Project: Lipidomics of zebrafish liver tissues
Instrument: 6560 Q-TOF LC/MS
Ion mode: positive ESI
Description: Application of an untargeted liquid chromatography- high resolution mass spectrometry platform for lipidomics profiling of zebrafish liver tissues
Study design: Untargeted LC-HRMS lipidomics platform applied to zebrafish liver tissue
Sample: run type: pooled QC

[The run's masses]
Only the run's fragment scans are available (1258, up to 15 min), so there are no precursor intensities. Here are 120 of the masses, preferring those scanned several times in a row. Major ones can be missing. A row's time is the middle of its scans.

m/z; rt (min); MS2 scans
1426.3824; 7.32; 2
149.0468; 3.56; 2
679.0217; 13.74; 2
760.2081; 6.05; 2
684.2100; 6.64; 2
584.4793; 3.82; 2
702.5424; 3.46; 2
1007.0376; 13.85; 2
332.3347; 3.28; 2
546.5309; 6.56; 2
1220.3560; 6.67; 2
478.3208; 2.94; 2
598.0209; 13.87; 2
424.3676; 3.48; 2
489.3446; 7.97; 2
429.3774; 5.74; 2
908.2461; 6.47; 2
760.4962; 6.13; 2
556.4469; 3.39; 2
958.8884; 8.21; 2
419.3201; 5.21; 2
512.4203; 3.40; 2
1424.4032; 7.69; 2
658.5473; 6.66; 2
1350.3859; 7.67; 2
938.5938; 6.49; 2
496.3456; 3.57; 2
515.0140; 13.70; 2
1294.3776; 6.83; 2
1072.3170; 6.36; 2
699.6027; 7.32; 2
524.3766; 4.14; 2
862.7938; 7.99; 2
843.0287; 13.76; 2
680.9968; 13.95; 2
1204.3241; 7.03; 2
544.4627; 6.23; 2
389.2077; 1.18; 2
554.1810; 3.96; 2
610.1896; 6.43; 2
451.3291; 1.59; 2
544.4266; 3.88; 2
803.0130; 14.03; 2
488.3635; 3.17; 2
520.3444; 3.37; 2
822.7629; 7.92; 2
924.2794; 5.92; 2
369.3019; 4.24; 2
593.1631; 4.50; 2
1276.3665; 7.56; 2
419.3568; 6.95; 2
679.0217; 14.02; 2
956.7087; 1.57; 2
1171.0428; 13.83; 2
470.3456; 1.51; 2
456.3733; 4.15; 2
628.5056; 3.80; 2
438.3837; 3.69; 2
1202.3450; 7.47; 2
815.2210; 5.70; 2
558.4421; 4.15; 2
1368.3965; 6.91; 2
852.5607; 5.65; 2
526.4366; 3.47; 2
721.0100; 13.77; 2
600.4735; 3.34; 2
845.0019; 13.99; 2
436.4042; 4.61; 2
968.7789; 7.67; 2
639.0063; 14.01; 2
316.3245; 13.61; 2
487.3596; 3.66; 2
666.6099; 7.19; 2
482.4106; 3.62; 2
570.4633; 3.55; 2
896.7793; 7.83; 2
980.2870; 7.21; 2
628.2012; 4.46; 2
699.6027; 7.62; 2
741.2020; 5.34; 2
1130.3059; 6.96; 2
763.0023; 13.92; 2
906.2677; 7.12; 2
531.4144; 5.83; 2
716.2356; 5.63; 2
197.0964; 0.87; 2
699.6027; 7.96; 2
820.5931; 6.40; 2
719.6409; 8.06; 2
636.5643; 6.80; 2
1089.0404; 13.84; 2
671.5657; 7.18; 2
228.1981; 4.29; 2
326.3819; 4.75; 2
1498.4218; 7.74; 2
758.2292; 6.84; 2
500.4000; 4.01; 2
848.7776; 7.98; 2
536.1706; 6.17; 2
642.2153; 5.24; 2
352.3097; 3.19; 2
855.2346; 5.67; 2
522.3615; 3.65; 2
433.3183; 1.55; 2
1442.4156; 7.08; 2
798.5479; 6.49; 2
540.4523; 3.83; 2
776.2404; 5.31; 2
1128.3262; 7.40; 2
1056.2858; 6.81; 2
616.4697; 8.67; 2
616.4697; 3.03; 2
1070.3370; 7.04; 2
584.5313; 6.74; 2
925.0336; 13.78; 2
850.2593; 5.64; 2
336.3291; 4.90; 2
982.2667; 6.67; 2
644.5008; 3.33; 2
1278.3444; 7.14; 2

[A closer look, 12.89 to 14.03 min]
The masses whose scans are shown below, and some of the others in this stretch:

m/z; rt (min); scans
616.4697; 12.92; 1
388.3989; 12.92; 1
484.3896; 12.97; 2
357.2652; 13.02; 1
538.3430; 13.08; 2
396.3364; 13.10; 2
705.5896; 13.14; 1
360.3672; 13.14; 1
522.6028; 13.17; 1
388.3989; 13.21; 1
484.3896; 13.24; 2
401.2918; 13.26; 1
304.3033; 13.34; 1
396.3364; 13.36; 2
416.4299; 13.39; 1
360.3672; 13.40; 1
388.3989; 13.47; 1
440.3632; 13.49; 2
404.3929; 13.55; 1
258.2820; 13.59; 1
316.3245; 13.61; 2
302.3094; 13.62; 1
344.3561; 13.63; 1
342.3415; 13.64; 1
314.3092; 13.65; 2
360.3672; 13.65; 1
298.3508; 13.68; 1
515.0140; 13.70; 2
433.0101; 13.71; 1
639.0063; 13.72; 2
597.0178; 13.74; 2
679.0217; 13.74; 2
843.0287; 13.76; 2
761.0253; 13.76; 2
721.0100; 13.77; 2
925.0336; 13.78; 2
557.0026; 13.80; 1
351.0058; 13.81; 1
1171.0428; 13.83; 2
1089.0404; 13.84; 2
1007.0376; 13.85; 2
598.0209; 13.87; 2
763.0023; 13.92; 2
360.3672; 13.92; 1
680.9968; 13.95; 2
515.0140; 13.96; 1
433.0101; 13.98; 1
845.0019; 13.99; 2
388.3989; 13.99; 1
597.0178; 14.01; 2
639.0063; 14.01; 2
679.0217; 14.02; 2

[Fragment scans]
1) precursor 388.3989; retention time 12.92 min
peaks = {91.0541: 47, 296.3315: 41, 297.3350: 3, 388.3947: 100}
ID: [M]+ of C27H50N: N-Benzyldimethylstearyl ammonium, CCCCCCCCCCCCCCCCCC[N+](C)(C)Cc1ccccc1, or an isomer much like it.
Peak formulas, by exact mass:
91.0541 C7H7+
296.3315 C20H42N+ (C7H8 lost)
388.3947 C27H50N+ precursor

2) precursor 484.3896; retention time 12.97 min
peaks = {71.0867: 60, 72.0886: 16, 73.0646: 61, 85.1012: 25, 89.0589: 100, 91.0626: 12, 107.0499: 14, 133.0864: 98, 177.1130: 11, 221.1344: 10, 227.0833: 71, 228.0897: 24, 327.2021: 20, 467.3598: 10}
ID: C24H54NO8+; most likely C24H50O8 as [M+NH4]+. No structure assigned.
Peak formulas, by exact mass:
73.0646 C4H9O+
85.1012 C6H13+
89.0589 C4H9O2+
107.0499 C7H7O+
133.0864 C6H13O3+
177.1130 C8H17O4+
327.2021 C14H31O8+
467.3598 C24H51O8+ (NH3 lost)

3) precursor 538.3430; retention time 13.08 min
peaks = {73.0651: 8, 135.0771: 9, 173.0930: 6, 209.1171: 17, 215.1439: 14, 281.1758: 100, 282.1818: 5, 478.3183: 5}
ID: C29H48NO8+; most likely C29H44O8 as [M+NH4]+. No structure assigned. Class: Benzene and substituted derivatives.
Peak formulas, by exact mass:
73.0651 C4H9O+
209.1171 C12H17O3+
215.1439 C15H19O+
281.1758 C16H25O4+
478.3183 C27H44NO6+ (C2H4O2 lost)
Chance of each structure for C29H44O8 [M+NH4]+:
COCC(C)OCC(O)COc1ccc(C(C)(C)c2ccc(OCC(O)COC(C)COC)cc2)cc1 (in silico) 20%
other 80%

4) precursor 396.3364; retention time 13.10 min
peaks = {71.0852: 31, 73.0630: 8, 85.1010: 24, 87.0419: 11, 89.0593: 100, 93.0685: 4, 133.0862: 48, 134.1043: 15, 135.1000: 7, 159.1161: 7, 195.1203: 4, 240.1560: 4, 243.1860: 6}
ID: C20H46NO6+; most likely C20H42O6 as [M+NH4]+. No structure assigned. Class: Organooxygen compounds.
Peak formulas, by exact mass:
71.0852 C5H11+
85.1010 C6H13+
89.0593 C4H9O2+
133.0862 C6H13O3+
159.1161 C12H15+
Chance of each structure for C20H42O6 [M+NH4]+:
2-[2-[2-[2-(2-decoxyethoxy)ethoxy]ethoxy]ethoxy]ethanol, CCCCCCCCCCOCCOCCOCCOCCOCCO 14%
CCCCCCCCC(C)OCCOCCOCCOCCOCCO 13%
CCCCCCC(C)CCOCCOCCOCCOCCOCCO 4%
CCCCCCCC(CC)OCCOCCOCCOCCOCCO 3%
other 66%

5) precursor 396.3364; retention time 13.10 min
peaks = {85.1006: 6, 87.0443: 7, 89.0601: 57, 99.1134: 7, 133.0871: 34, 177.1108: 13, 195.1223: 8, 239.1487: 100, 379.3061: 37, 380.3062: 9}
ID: C20H46NO6+; most likely C20H42O6 as [M+NH4]+. No structure assigned.
Peak formulas, by exact mass:
85.1006 C6H13+
87.0443 C4H7O2+
89.0601 C4H9O2+
177.1108 C8H17O4+
195.1223 C8H19O5+
239.1487 C10H23O6+
379.3061 C20H43O6+ (NH3 lost)
Chance of each structure for C20H42O6 [M+NH4]+:
2-[2-[2-[2-(2-decoxyethoxy)ethoxy]ethoxy]ethoxy]ethanol, CCCCCCCCCCOCCOCCOCCOCCOCCO 56%
CCCCC(C)CCCCOCCOCCOCCOCCOCCO 6%
CCCCCC(CCC)COCCOCCOCCOCCOCCO 4%
other 34%

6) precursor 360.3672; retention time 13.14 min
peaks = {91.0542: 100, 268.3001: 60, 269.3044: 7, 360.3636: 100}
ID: [M]+ of C25H46N: Cetalkonium, CCCCCCCCCCCCCCCC[N+](C)(C)Cc1ccccc1, or an isomer much like it.
Peak formulas, by exact mass:
91.0542 C7H7+
268.3001 C18H38N+ (C7H8 lost)
360.3636 C25H46N+ precursor

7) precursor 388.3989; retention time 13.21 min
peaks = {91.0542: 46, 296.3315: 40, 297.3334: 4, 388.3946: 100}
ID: [M]+ of C27H50N: N-Benzyldimethylstearyl ammonium, CCCCCCCCCCCCCCCCCC[N+](C)(C)Cc1ccccc1, or an isomer much like it.
Peak formulas, by exact mass:
91.0542 C7H7+
296.3315 C20H42N+ (C7H8 lost)
388.3946 C27H50N+ precursor

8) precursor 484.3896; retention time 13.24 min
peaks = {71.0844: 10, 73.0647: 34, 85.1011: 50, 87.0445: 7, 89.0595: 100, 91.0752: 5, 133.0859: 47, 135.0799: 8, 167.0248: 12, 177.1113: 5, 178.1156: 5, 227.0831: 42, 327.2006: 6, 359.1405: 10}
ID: C24H54NO8+; most likely C24H50O8 as [M+NH4]+. No structure assigned.
Peak formulas, by exact mass:
71.0844 C5H11+
73.0647 C4H9O+
85.1011 C6H13+
87.0445 C4H7O2+
89.0595 C4H9O2+
91.0752 C4H11O2+
133.0859 C6H13O3+
135.0799 C9H11O+
177.1113 C8H17O4+
327.2006 C14H31O8+

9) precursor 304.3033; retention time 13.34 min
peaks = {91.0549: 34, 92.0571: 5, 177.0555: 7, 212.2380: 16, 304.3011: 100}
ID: [M]+ of C21H38N: Benzododecinium, CCCCCCCCCCCC[N+](C)(C)Cc1ccccc1, or an isomer much like it.
Peak formulas, by exact mass:
91.0549 C7H7+
212.2380 C14H30N+ (C7H8 lost)
304.3011 C21H38N+ precursor
Chance of each structure for C21H38N [M]+:
Benzododecinium, CCCCCCCCCCCC[N+](C)(C)Cc1ccccc1 48%
other 52%

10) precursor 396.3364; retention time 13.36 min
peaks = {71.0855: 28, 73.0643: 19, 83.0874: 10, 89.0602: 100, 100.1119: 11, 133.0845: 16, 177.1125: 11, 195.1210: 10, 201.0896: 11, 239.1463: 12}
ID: C20H46NO6+; most likely C20H42O6 as [M+NH4]+. No structure assigned. Class: Organooxygen compounds.
Peak formulas, by exact mass:
71.0855 C5H11+
73.0643 C4H9O+
89.0602 C4H9O2+
177.1125 C8H17O4+
Chance of each structure for C20H42O6 [M+NH4]+:
2-[2-[2-[2-(2-decoxyethoxy)ethoxy]ethoxy]ethoxy]ethanol, CCCCCCCCCCOCCOCCOCCOCCOCCO 52%
CCCCC(C)CCCCOCCOCCOCCOCCOCCO 6%
CCCCCCC(C)CCOCCOCCOCCOCCOCCO 5%
CC(C)CCCCCCCOCCOCCOCCOCCOCCO 4%
CCCCCC(C)CCCOCCOCCOCCOCCOCCO 4%
other 29%

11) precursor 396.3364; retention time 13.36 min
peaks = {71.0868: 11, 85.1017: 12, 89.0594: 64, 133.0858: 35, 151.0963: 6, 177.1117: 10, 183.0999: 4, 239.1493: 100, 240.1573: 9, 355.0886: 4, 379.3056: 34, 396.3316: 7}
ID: C20H46NO6+; most likely C20H42O6 as [M+NH4]+. No structure assigned. Class: Organooxygen compounds.
Peak formulas, by exact mass:
85.1017 C6H13+
89.0594 C4H9O2+
133.0858 C6H13O3+
151.0963 C6H15O4+
177.1117 C8H17O4+
239.1493 C10H23O6+
379.3056 C20H43O6+ (NH3 lost)
396.3316 C20H46NO6+ precursor
Chance of each structure for C20H42O6 [M+NH4]+:
2-[2-[2-[2-(2-decoxyethoxy)ethoxy]ethoxy]ethoxy]ethanol, CCCCCCCCCCOCCOCCOCCOCCOCCO 56%
CCCCC(C)CCCCOCCOCCOCCOCCOCCO 6%
CCCCCC(CCC)COCCOCCOCCOCCOCCO 4%
other 34%

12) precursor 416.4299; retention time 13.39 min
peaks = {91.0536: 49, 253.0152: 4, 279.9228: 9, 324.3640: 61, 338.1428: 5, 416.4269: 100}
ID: The ion is C29H54N+. Class: Benzene and substituted derivatives.
Peak formulas, by exact mass:
91.0536 C7H7+
324.3640 C22H46N+ (C7H8 lost)
416.4269 C29H54N+ precursor

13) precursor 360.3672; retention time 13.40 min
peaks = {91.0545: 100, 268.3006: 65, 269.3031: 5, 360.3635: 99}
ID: [M]+ of C25H46N: Cetalkonium, CCCCCCCCCCCCCCCC[N+](C)(C)Cc1ccccc1, or an isomer much like it.
Peak formulas, by exact mass:
91.0545 C7H7+
268.3006 C18H38N+ (C7H8 lost)
360.3635 C25H46N+ precursor

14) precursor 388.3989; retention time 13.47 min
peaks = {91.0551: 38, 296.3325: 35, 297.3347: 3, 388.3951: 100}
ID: [M]+ of C27H50N: N-Benzyldimethylstearyl ammonium, CCCCCCCCCCCCCCCCCC[N+](C)(C)Cc1ccccc1, or an isomer much like it.
Peak formulas, by exact mass:
91.0551 C7H7+
296.3325 C20H42N+ (C7H8 lost)
388.3951 C27H50N+ precursor

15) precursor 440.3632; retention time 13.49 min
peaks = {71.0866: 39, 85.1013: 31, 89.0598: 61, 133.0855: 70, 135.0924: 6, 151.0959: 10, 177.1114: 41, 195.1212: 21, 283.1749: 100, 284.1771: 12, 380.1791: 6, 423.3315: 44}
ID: Tentatively CCCCCCCCCCOCCOCCOCCOCCOCCOCCO or a related isomer (C22H46O7, [M+NH4]+).
Peak formulas, by exact mass:
85.1013 C6H13+
89.0598 C4H9O2+
133.0855 C6H13O3+
151.0959 C6H15O4+
177.1114 C8H17O4+
195.1212 C8H19O5+
283.1749 C12H27O7+
423.3315 C22H47O7+ (NH3 lost)
Chance of each structure for C22H46O7 [M+NH4]+:
CCCCCCCCCCOCCOCCOCCOCCOCCOCCO 42%
CCCCCCCCC(C)OCCOCCOCCOCCOCCOCCO (in silico) 5%
CCCCCC(CCC)COCCOCCOCCOCCOCCOCCO 5%
other 48%

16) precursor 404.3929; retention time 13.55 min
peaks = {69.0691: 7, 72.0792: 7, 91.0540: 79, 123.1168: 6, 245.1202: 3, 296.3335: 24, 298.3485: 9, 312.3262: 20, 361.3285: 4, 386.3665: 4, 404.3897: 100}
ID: The ion is C27H50NO+. Class: Benzene and substituted derivatives.
Peak formulas, by exact mass:
69.0691 C5H9+
91.0540 C7H7+
123.1168 C9H15+
312.3262 C20H42NO+ (C7H8 lost)
404.3897 C27H50NO+ precursor
Chance of each structure for C27H50NO [M]+:
CCCCCCCCCCCCCCCCC(O)C[N+](C)(C)Cc1ccccc1 (in silico) 9%
C[N+](C)(CCCCCCCCCCCCCCCCCCO)Cc1ccccc1 (in silico) 3%
other 88%

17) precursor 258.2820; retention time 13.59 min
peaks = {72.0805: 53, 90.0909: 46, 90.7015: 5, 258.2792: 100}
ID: C16H36NO+; most likely C16H35NO as [M+H]+. No structure assigned.
Peak formulas, by exact mass:
72.0805 C4H10N+
90.0909 C4H12NO+
258.2792 C16H36NO+ precursor

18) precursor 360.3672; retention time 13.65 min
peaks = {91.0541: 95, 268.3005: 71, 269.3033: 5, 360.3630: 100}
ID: [M]+ of C25H46N: Cetalkonium, CCCCCCCCCCCCCCCC[N+](C)(C)Cc1ccccc1, or an isomer much like it.
Peak formulas, by exact mass:
91.0541 C7H7+
268.3005 C18H38N+ (C7H8 lost)
360.3630 C25H46N+ precursor

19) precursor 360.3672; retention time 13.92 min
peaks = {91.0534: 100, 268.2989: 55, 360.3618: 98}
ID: [M]+ of C25H46N: Cetalkonium, CCCCCCCCCCCCCCCC[N+](C)(C)Cc1ccccc1, or an isomer much like it. Class: Benzene and substituted derivatives.
Peak formulas, by exact mass:
91.0534 C7H7+
268.2989 C18H38N+ (C7H8 lost)
360.3618 C25H46N+ precursor

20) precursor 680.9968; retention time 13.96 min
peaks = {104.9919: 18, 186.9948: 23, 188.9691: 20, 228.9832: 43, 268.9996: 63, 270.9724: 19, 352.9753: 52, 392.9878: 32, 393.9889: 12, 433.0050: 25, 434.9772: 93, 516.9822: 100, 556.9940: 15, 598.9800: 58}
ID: Reads as inorganic or metal-containing ion. This scan alone may not settle the call.

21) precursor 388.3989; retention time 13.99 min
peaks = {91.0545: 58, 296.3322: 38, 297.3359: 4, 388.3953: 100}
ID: [M]+ of C27H50N: N-Benzyldimethylstearyl ammonium, CCCCCCCCCCCCCCCCCC[N+](C)(C)Cc1ccccc1, or an isomer much like it. Class: Benzene and substituted derivatives.
Peak formulas, by exact mass:
91.0545 C7H7+
296.3322 C20H42N+ (C7H8 lost)
388.3953 C27H50N+ precursor

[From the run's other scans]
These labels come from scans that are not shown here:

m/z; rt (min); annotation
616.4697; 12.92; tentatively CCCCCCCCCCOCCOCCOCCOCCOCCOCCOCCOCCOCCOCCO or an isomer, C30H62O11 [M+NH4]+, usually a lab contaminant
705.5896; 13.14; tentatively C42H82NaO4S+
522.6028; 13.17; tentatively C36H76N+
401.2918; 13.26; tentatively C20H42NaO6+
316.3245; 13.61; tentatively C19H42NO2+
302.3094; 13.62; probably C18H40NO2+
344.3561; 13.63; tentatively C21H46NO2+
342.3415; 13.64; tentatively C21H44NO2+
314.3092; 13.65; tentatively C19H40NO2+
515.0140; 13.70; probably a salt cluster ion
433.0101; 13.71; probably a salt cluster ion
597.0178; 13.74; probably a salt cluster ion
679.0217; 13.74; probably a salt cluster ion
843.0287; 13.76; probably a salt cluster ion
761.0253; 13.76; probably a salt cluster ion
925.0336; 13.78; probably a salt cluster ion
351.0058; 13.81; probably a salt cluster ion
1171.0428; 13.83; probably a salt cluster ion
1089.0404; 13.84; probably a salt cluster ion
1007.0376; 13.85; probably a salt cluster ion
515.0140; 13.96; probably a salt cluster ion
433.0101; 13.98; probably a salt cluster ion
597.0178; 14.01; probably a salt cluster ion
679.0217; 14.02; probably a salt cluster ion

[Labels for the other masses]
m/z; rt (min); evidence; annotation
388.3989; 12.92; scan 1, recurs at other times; N-Benzyldimethylstearyl ammonium or an isomer, C27H50N [M]+, usually a lab contaminant (perhaps background, or a peak's tail)
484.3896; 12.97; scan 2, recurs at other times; probably C24H50O8 [M+NH4]+ (perhaps background, or a peak's tail)
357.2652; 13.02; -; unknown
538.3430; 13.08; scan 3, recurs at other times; probably C29H44O8 [M+NH4]+ (perhaps background, or a peak's tail)
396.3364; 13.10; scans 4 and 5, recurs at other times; probably C20H42O6 [M+NH4]+ (perhaps background, or a peak's tail)
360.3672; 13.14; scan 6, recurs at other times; Cetalkonium or an isomer, C25H46N [M]+, usually a lab contaminant (perhaps background, or a peak's tail)
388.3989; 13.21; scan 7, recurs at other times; N-Benzyldimethylstearyl ammonium or an isomer, C27H50N [M]+, usually a lab contaminant (perhaps background, or a peak's tail)
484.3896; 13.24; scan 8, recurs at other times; probably C24H50O8 [M+NH4]+ (perhaps background, or a peak's tail)
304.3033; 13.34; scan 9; Benzododecinium or an isomer, C21H38N [M]+, usually a lab contaminant
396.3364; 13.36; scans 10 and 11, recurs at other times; probably C20H42O6 [M+NH4]+ (perhaps background, or a peak's tail)
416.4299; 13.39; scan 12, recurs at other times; C29H54N+ (perhaps background, or a peak's tail)
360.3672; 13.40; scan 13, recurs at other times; Cetalkonium or an isomer, C25H46N [M]+, usually a lab contaminant (perhaps background, or a peak's tail)
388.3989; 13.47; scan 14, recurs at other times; N-Benzyldimethylstearyl ammonium or an isomer, C27H50N [M]+, usually a lab contaminant (perhaps background, or a peak's tail)
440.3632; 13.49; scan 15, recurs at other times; tentatively CCCCCCCCCCOCCOCCOCCOCCOCCOCCO or an isomer, C22H46O7 [M+NH4]+, usually a lab contaminant (perhaps background, or a peak's tail)
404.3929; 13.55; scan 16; C27H50NO+
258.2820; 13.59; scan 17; probably C16H35NO [M+H]+
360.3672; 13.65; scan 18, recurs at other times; Cetalkonium or an isomer, C25H46N [M]+, usually a lab contaminant (perhaps background, or a peak's tail)
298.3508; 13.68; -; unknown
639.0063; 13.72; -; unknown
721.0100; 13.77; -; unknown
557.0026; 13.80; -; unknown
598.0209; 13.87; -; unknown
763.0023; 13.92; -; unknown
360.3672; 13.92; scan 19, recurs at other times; Cetalkonium or an isomer, C25H46N [M]+, usually a lab contaminant (perhaps background, or a peak's tail)
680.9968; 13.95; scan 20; probably an inorganic or metal-containing ion
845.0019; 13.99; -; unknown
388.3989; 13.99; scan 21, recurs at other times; N-Benzyldimethylstearyl ammonium or an isomer, C27H50N [M]+, usually a lab contaminant (perhaps background, or a peak's tail)
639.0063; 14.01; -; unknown